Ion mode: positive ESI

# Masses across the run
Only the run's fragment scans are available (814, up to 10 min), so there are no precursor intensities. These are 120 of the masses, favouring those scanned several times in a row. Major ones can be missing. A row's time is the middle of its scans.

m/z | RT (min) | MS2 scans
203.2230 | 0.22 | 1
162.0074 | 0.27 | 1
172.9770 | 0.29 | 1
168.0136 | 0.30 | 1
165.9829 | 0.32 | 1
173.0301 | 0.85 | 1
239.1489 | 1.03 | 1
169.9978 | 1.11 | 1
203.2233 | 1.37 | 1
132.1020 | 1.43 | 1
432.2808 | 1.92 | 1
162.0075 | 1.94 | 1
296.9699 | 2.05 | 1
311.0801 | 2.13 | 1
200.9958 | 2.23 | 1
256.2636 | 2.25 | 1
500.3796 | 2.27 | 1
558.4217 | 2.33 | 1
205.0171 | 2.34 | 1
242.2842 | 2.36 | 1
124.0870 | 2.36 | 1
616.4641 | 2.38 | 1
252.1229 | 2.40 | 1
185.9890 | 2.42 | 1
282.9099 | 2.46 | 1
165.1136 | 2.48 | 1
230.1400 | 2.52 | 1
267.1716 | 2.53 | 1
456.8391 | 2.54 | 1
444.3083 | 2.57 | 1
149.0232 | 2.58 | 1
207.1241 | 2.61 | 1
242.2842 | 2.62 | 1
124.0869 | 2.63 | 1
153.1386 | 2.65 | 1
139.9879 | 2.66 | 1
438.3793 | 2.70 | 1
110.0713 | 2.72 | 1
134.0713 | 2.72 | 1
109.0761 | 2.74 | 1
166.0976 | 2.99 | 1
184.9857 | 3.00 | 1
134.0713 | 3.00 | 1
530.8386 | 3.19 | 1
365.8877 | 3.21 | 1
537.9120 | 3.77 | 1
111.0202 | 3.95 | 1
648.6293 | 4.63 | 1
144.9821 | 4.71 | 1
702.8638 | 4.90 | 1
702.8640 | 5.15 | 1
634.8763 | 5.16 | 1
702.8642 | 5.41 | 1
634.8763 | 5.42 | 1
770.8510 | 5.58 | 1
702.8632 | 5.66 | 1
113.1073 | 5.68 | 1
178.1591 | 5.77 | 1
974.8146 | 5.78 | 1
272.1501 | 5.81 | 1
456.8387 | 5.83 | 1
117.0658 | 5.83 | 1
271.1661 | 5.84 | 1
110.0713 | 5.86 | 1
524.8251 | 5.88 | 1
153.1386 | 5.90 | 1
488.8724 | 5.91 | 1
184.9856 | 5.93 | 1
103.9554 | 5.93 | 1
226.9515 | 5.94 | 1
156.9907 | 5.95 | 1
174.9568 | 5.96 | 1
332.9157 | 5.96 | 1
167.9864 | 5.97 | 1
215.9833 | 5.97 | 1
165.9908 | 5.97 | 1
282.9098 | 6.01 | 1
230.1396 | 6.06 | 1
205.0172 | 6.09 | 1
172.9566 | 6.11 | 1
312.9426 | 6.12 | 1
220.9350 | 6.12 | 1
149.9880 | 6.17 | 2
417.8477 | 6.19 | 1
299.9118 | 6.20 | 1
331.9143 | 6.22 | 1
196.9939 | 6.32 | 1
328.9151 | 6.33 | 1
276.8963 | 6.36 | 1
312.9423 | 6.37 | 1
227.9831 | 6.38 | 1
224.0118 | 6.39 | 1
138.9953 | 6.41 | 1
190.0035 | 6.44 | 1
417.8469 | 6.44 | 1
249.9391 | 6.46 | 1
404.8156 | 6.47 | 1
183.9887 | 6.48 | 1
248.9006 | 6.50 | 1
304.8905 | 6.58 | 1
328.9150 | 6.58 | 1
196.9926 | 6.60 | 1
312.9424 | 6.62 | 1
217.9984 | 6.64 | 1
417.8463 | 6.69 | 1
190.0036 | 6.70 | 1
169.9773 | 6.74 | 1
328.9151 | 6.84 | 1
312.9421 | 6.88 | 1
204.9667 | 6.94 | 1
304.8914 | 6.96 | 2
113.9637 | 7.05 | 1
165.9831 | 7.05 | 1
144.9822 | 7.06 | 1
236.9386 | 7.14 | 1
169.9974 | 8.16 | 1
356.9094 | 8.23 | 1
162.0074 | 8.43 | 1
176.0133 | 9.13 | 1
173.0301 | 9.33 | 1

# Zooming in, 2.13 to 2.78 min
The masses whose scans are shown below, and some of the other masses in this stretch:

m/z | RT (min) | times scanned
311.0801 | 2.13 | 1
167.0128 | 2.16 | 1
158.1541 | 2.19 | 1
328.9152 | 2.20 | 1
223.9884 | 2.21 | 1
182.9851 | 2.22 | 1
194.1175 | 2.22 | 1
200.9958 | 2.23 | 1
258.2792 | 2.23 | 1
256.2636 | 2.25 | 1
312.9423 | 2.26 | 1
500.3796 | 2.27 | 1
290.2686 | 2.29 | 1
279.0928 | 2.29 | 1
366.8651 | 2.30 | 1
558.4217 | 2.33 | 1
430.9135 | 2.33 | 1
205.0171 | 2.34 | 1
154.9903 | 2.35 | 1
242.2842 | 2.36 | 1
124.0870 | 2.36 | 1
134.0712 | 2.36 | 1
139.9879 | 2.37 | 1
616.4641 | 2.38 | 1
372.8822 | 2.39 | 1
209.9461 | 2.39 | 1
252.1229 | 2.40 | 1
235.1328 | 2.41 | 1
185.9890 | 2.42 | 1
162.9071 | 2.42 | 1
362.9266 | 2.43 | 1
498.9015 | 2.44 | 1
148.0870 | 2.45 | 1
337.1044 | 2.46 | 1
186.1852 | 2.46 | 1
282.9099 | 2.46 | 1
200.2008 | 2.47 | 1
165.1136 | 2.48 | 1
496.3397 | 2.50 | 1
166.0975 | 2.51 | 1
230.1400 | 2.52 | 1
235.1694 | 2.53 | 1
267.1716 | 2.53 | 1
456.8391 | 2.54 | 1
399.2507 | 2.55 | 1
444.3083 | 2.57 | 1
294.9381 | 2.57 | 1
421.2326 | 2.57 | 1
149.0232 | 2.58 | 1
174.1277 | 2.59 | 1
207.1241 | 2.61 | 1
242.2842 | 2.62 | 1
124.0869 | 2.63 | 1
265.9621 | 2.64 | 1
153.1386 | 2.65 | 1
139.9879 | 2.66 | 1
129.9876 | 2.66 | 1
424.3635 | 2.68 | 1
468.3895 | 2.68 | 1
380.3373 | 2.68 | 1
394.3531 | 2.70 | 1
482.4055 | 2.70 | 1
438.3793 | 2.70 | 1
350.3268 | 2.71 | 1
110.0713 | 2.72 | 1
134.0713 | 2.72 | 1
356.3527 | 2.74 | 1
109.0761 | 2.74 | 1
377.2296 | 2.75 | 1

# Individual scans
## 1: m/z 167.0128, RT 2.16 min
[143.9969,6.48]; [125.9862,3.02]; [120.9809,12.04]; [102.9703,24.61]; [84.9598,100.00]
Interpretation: Likely inorganic or metal-containing ion.

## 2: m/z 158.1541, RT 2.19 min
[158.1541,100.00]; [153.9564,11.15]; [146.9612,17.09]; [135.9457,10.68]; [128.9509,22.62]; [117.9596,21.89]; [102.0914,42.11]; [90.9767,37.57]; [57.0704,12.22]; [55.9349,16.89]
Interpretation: Ion C9H20NO+, likely [M+H]+ of C9H19NO; structure open.

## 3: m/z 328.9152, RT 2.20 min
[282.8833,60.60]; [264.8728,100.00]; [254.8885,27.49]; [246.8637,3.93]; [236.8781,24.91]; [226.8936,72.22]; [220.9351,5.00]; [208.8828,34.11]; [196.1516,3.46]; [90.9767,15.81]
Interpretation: Likely inorganic or metal-containing ion.

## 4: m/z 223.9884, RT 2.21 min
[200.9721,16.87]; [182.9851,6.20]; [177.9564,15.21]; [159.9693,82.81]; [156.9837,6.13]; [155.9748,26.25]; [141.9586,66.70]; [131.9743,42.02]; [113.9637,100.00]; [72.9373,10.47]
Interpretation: Likely inorganic or metal-containing ion.

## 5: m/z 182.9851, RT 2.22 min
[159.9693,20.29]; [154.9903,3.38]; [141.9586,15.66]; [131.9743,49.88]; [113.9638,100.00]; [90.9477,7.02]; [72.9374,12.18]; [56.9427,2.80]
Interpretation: Likely inorganic or metal-containing ion.

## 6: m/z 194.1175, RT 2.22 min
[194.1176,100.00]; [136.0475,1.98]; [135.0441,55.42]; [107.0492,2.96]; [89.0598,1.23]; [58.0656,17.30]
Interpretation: [M]+ of C11H16NO2; best candidate, uncertain: (4-carboxyphenyl)methyl-trimethylazanium, C[N+](C)(C)Cc1ccc(C(=O)O)cc1.
Annotated peaks:
58.0656: C3H8N+
107.0492: C7H7O+ (loss of C4H9NO)
135.0441: C8H7O2+ (loss of C3H9N)
194.1176: C11H16NO2+ (precursor)
Candidates for C11H16NO2 [M]+, with the chance of each:
(4-carboxyphenyl)methyl-trimethylazanium, C[N+](C)(C)Cc1ccc(C(=O)O)cc1 (58%)
(3-carboxyphenyl)methyl-trimethylazanium, C[N+](C)(C)Cc1cccc(C(=O)O)c1 (6%)
something else (36%)

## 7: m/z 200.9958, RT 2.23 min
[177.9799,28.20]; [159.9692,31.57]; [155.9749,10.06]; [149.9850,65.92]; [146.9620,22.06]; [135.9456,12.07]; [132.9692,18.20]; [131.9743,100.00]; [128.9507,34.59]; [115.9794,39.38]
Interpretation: Likely inorganic or metal-containing ion.

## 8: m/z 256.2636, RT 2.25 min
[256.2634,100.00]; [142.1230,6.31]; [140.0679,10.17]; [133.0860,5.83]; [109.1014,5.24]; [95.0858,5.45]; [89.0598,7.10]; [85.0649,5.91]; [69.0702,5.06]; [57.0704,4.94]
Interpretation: Best ion formula, uncertain: C16H34NO+.
Annotated peaks:
57.0704: C4H9+
69.0702: C5H9+
85.0649: C5H9O+
95.0858: C7H11+
109.1014: C8H13+
142.1230: C8H16NO+
256.2634: C16H34NO+ (precursor)

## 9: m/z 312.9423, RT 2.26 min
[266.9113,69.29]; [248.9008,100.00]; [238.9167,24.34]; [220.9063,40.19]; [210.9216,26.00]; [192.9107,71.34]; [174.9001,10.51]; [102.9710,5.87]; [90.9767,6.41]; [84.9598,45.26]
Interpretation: Likely inorganic or metal-containing ion.

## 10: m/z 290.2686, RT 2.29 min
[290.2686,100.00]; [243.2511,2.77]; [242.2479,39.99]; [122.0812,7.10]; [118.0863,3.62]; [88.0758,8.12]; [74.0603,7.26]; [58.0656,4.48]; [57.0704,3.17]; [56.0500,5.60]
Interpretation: [M+H]+ of C16H35NO3; a weak lead is N,N-bis(2-hydroxyethyl)dodecan-1-amine oxide, CCCCCCCCCCCC[N+]([O-])(CCO)CCO or something close to it.
Annotated peaks:
56.0500: C3H6N+
57.0704: C4H9+
58.0656: C3H8N+
74.0603: C3H8NO+
88.0758: C4H10NO+
118.0863: C5H12NO2+
122.0812: C4H12NO3+
242.2479: C15H32NO+ (loss of CH4O2)
290.2686: C16H36NO3+ (precursor)
Candidates for C16H35NO3 [M+H]+, with the chance of each:
N,N-bis(2-hydroxyethyl)dodecan-1-amine oxide, CCCCCCCCCCCC[N+]([O-])(CCO)CCO (31%)
something else (69%)

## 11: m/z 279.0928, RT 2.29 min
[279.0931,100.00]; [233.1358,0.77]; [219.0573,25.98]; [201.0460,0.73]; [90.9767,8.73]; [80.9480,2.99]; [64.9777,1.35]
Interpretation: Composition C18H16OP+; not identified further.

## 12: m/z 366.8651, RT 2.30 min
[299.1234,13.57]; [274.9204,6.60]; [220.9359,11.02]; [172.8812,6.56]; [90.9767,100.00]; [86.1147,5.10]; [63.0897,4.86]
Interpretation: Likely inorganic or metal-containing ion.

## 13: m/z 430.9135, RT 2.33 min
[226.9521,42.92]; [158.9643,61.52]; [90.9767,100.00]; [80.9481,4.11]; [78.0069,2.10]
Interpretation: Likely salt cluster ion.

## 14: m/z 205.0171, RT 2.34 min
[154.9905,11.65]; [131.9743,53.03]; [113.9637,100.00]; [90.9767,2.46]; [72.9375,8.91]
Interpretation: Likely inorganic or metal-containing ion.

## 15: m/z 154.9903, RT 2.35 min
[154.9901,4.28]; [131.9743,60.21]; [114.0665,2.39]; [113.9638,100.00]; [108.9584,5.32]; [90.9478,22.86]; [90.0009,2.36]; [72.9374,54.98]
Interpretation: Likely inorganic or metal-containing ion.

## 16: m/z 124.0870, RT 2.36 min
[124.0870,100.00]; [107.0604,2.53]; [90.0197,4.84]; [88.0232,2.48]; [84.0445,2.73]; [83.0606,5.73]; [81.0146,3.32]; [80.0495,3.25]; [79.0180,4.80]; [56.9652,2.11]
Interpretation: Composition C6H10N3+; not identified further.

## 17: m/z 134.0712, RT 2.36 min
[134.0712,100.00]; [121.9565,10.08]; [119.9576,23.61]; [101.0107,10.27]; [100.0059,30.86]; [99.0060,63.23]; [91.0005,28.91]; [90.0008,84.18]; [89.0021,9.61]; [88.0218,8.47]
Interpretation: Composition C7H8N3+; not identified further. This scan alone may not settle the call. Much of the strong signal is not assigned to this ion.

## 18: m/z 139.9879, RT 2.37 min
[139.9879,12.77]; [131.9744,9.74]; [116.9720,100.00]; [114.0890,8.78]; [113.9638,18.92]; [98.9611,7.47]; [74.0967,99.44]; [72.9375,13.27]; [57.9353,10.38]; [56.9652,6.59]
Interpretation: Likely inorganic or metal-containing ion.

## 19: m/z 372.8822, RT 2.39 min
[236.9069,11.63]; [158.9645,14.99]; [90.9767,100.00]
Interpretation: Likely inorganic or metal-containing ion.

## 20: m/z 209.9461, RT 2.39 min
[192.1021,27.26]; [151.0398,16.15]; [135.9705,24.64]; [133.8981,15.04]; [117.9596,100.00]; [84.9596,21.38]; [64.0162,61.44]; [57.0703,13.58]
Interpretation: Likely inorganic or metal-containing ion. This scan alone may not settle the call.

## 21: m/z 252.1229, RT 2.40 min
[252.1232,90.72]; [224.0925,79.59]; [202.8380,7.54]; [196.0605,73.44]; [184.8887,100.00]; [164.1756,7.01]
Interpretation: Best ion formula, uncertain: C13H18NO4+.
Annotated peaks:
196.0605: C9H10NO4+ (loss of C4H8)
224.0925: C11H14NO4+ (loss of C2H4)
252.1232: C13H18NO4+ (precursor)

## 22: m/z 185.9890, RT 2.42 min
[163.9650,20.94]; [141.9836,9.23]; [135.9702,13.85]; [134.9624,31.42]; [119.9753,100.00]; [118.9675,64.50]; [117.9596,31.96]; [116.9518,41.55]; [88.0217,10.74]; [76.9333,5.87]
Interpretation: Likely inorganic or metal-containing ion.

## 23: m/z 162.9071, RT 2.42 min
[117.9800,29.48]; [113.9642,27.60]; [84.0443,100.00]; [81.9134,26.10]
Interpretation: Likely inorganic or metal-containing ion.

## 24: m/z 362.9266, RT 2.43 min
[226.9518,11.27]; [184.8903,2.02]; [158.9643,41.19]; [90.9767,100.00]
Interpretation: Likely salt cluster ion.

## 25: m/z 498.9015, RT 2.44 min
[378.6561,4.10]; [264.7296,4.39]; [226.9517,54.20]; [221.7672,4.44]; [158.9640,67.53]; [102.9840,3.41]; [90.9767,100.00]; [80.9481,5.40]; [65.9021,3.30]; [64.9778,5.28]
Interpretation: Likely salt cluster ion.

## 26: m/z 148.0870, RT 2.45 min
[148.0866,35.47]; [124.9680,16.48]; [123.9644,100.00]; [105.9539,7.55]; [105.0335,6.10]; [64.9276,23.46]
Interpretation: Best ion formula, uncertain: C8H10N3+. This scan alone may not settle the call. Much of the strong signal is not assigned to this ion.

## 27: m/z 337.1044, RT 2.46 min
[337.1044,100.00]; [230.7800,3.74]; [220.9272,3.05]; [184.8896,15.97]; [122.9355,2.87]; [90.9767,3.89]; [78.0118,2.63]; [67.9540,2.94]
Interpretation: Best ion formula, uncertain: C18H18NaO5+. This scan alone may not settle the call.

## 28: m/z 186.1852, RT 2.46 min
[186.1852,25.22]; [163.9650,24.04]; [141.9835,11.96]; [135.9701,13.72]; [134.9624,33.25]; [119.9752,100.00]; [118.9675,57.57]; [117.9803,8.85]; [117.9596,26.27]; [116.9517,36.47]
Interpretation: Best ion formula, uncertain: C11H24NO+. Much of the strong signal is not assigned to this ion.

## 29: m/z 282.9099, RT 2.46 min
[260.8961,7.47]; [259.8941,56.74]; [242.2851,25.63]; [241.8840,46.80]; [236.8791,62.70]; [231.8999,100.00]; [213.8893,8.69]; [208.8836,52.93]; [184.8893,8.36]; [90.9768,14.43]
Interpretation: Likely inorganic or metal-containing ion.

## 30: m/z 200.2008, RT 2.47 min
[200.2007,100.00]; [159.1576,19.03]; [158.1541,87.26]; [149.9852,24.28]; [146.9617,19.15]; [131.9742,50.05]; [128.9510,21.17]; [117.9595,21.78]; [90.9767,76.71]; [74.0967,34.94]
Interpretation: Ion C12H26NO+, likely [M+H]+ of C12H25NO; structure open. Much of the strong signal is not assigned to this ion.

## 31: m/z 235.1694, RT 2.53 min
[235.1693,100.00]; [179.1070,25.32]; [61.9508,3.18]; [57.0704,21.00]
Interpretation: [M+H]+ of C15H22O2; a weak lead is 3,5-Ditert-butyl-4-hydroxybenzaldehyde, CC(C)(C)c1cc(C=O)cc(C(C)(C)C)c1O or something close to it.
Annotated peaks:
57.0704: C4H9+
179.1070: C11H15O2+ (loss of C4H8)
235.1693: C15H23O2+ (precursor)
Candidates for C15H22O2 [M+H]+, with the chance of each:
3,5-Ditert-butyl-4-hydroxybenzaldehyde, CC(C)(C)c1cc(C=O)cc(C(C)(C)C)c1O (48%)
3,5-Di-tert-butylsalicylaldehyde, CC(C)(C)c1cc(C=O)c(O)c(C(C)(C)C)c1 (17%)
Cc1cc(O)c(C(C)(C)C)cc1C(=O)C(C)C (3%)
something else (32%)

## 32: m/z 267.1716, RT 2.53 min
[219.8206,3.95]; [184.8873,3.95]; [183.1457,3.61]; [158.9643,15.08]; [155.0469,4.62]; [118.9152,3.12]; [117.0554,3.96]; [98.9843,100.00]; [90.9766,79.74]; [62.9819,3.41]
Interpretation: [M+H]+ of C12H27O4P; a weak lead is Tributyl phosphate, CCCCOP(=O)(OCCCC)OCCCC or something close to it. This scan alone may not settle the call.
Annotated peaks:
98.9843: H4O4P+
155.0469: C4H12O4P+
Candidates for C12H27O4P [M+H]+, with the chance of each:
Tributyl phosphate, CCCCOP(=O)(OCCCC)OCCCC (37%)
Triisobutyl phosphate, CC(C)COP(=O)(OCC(C)C)OCC(C)C (9%)
something else (54%)

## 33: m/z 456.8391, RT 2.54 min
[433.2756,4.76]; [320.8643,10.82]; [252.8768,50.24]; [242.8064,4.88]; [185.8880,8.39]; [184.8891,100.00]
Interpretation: Likely inorganic or metal-containing ion.

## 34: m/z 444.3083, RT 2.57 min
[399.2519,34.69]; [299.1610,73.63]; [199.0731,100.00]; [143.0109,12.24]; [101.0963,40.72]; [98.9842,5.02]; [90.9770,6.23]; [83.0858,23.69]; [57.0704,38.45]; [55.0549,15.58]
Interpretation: Ion C20H47NO7P+, likely [M+NH4]+ of C20H43O7P; structure open.
Annotated peaks:
55.0549: C4H7+
57.0704: C4H9+
83.0858: C6H11+
98.9842: H4O4P+
101.0963: C6H13O+
143.0109: C2H8O5P+
199.0731: C6H16O5P+
299.1610: C12H28O6P+
399.2519: C18H40O7P+ (loss of C2H7N)

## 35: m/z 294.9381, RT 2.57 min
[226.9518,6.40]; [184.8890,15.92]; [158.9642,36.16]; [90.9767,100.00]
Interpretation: Likely salt cluster ion.

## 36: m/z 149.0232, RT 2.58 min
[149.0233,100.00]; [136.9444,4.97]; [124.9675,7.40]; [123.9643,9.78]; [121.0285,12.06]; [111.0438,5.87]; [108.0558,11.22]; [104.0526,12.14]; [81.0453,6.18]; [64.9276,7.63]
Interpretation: Best ion formula, uncertain: C8H5O3+.

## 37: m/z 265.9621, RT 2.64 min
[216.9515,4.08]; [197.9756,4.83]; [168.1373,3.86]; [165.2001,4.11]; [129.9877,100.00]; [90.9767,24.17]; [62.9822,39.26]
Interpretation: Likely inorganic or metal-containing ion.

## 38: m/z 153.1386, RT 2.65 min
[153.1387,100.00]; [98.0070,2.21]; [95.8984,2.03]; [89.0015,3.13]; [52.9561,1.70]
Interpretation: Best ion formula, uncertain: C9H17N2+.

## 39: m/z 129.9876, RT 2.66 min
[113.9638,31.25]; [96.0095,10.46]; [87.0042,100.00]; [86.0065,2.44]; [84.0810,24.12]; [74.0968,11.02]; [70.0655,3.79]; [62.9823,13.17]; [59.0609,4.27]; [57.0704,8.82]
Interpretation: Unknown.

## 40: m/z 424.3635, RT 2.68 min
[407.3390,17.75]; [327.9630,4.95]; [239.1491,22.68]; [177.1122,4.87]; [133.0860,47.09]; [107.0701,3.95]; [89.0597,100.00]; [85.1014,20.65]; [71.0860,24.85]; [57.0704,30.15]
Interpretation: [M+NH4]+ of C22H46O6; a weak lead is Laureth-5, CCCCCCCCCCCCOCCOCCOCCOCCOCCO or something close to it.
Annotated peaks:
57.0704: C4H9+
71.0860: C5H11+
85.1014: C6H13+
239.1491: C10H23O6+
407.3390: C22H47O6+ (loss of NH3)

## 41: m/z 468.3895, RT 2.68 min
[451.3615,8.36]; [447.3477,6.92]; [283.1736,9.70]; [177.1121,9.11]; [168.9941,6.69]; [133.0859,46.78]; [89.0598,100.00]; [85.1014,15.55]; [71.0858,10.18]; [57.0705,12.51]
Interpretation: [M+NH4]+ of C24H50O7; a weak lead is Hexaethylene glycol monododecyl ether, CCCCCCCCCCCCOCCOCCOCCOCCOCCOCCO or something close to it.
Annotated peaks:
57.0705: C4H9+
71.0858: C5H11+
85.1014: C6H13+
451.3615: C24H51O7+ (loss of NH3)
Candidates for C24H50O7 [M+NH4]+, with the chance of each:
Hexaethylene glycol monododecyl ether, CCCCCCCCCCCCOCCOCCOCCOCCOCCOCCO (34%)
something else (66%)

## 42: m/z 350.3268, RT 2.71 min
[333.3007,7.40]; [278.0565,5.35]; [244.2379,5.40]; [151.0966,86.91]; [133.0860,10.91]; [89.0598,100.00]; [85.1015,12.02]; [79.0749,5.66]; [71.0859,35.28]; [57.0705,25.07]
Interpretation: [M+NH4]+ of C19H40O4; a weak lead is 2-[2-(2-tridecoxyethoxy)ethoxy]ethanol, CCCCCCCCCCCCCOCCOCCOCCO or something close to it. Likely class: Organooxygen compounds.
Annotated peaks:
57.0705: C4H9+
71.0859: C5H11+
85.1015: C6H13+
151.0966: C6H15O4+
333.3007: C19H41O4+ (loss of NH3)
Candidates for C19H40O4 [M+NH4]+, with the chance of each:
2-[2-(2-tridecoxyethoxy)ethoxy]ethanol, CCCCCCCCCCCCCOCCOCCOCCO (35%)
2-[2-[2-(11-methyldodecoxy)ethoxy]ethoxy]ethanol, CC(C)CCCCCCCCCCOCCOCCOCCO (7%)
something else (58%)

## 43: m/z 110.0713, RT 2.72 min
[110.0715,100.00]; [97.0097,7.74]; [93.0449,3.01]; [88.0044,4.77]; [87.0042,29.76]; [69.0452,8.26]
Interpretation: Ion C5H8N3+, likely [M+H]+ of C5H7N3; structure open.

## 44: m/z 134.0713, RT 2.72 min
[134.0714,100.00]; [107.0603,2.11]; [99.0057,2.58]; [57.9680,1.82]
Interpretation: Ion C7H8N3+, likely [M+H]+ of C7H7N3; structure open.

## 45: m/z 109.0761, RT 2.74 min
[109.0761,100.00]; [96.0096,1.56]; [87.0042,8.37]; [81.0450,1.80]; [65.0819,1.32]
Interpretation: Composition C6H9N2+; not identified further. This scan alone may not settle the call.

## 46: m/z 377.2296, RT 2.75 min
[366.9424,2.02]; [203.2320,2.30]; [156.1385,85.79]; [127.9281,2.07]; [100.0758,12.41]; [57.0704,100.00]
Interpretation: Best ion formula, uncertain: C20H34NaO5+. Another ion of the same compound would help confirm this.
Annotated peaks:
57.0704: C4H9+

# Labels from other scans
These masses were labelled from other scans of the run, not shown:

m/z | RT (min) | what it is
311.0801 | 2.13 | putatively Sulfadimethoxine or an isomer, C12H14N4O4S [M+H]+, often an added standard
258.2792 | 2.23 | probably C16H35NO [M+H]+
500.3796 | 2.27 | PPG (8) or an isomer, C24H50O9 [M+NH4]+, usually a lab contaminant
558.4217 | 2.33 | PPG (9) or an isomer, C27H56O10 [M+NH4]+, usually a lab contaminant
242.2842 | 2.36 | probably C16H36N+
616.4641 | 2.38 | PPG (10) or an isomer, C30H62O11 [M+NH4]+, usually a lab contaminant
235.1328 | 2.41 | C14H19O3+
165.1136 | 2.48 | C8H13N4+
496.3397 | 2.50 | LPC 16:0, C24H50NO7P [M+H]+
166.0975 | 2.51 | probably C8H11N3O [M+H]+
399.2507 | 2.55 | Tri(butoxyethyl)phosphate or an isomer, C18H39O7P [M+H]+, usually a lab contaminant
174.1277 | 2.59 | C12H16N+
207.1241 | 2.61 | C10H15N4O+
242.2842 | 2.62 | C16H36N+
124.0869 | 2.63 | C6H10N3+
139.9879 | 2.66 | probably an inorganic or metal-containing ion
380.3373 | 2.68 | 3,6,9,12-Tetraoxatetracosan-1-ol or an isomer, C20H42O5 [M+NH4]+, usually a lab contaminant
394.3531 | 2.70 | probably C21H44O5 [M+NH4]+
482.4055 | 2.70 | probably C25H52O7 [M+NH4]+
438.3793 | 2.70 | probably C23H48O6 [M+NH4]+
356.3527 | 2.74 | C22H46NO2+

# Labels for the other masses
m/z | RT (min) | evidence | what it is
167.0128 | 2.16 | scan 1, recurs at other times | probably an inorganic or metal-containing ion (perhaps background, or a peak's tail)
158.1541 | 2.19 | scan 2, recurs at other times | probably C9H19NO [M+H]+ (perhaps background, or a peak's tail)
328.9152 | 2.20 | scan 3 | probably an inorganic or metal-containing ion
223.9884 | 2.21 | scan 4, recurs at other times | probably an inorganic or metal-containing ion (perhaps background, or a peak's tail)
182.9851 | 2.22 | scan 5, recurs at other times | probably an inorganic or metal-containing ion (perhaps background, or a peak's tail)
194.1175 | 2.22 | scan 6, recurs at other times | tentatively (4-carboxyphenyl)methyl-trimethylazanium, C11H16NO2 [M]+, usually a lab contaminant (perhaps background, or a peak's tail)
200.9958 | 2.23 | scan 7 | probably an inorganic or metal-containing ion
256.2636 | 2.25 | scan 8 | tentatively C16H34NO+
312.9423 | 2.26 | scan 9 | probably an inorganic or metal-containing ion
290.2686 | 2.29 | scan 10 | tentatively N,N-bis(2-hydroxyethyl)dodecan-1-amine oxide or an isomer, C16H35NO3 [M+H]+, usually a lab contaminant
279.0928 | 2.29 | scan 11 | probably C18H16OP+
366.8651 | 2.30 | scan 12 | probably an inorganic or metal-containing ion
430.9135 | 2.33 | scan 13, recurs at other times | probably a salt cluster ion (perhaps background, or a peak's tail)
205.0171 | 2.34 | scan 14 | probably an inorganic or metal-containing ion
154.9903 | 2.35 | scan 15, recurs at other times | probably an inorganic or metal-containing ion (perhaps background, or a peak's tail)
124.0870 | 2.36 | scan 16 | probably C6H10N3+
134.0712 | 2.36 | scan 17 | probably C7H8N3+ (the spectrum may be mixed)
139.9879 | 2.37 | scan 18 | probably an inorganic or metal-containing ion
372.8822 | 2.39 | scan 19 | probably an inorganic or metal-containing ion
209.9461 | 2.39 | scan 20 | probably an inorganic or metal-containing ion
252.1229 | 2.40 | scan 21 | tentatively C13H18NO4+
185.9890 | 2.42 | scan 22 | probably an inorganic or metal-containing ion
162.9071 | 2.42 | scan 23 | probably an inorganic or metal-containing ion
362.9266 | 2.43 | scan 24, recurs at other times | probably a salt cluster ion (perhaps background, or a peak's tail)
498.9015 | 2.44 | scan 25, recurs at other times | probably a salt cluster ion (perhaps background, or a peak's tail)
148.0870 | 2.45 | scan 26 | tentatively C8H10N3+ (the spectrum may be mixed)
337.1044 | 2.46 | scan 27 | tentatively C18H18NaO5+
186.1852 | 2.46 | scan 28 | tentatively C11H24NO+ (the spectrum may be mixed)
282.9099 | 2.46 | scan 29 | probably an inorganic or metal-containing ion
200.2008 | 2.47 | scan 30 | probably C12H25NO [M+H]+ (the spectrum may be mixed)
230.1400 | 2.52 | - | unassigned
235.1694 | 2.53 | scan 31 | tentatively 3,5-Ditert-butyl-4-hydroxybenzaldehyde or an isomer, C15H22O2 [M+H]+, usually a lab contaminant
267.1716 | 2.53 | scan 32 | tentatively Tributyl phosphate or an isomer, C12H27O4P [M+H]+, usually a lab contaminant
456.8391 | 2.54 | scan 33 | probably an inorganic or metal-containing ion
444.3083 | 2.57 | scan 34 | probably C20H43O7P [M+NH4]+
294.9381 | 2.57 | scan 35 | probably a salt cluster ion
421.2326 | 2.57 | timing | probably [M+Na]+ of the molecule that gives 399.2507 (Tri(butoxyethyl)phosphate or an isomer), usually a lab contaminant
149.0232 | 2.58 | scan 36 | tentatively C8H5O3+
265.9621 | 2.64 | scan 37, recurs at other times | probably an inorganic or metal-containing ion (perhaps background, or a peak's tail)
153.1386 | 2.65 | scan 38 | tentatively C9H17N2+
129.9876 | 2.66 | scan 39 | unassigned
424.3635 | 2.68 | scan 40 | tentatively Laureth-5 or an isomer, C22H46O6 [M+NH4]+, usually a lab contaminant
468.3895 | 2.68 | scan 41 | tentatively Hexaethylene glycol monododecyl ether or an isomer, C24H50O7 [M+NH4]+, usually a lab contaminant
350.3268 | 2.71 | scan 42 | tentatively 2-[2-(2-tridecoxyethoxy)ethoxy]ethanol or an isomer, C19H40O4 [M+NH4]+, usually a lab contaminant
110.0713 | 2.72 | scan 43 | probably C5H7N3 [M+H]+
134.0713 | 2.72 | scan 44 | probably C7H7N3 [M+H]+
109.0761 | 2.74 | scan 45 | probably C6H9N2+
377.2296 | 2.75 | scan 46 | tentatively C20H34NaO5+

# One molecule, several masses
- At 2.55 min, 2 masses probably come from one molecule, Tri(butoxyethyl)phosphate or an isomer (C18H39O7P), usually a lab contaminant: 399.2507 [M+H]+ and 421.2326 [M+Na]+.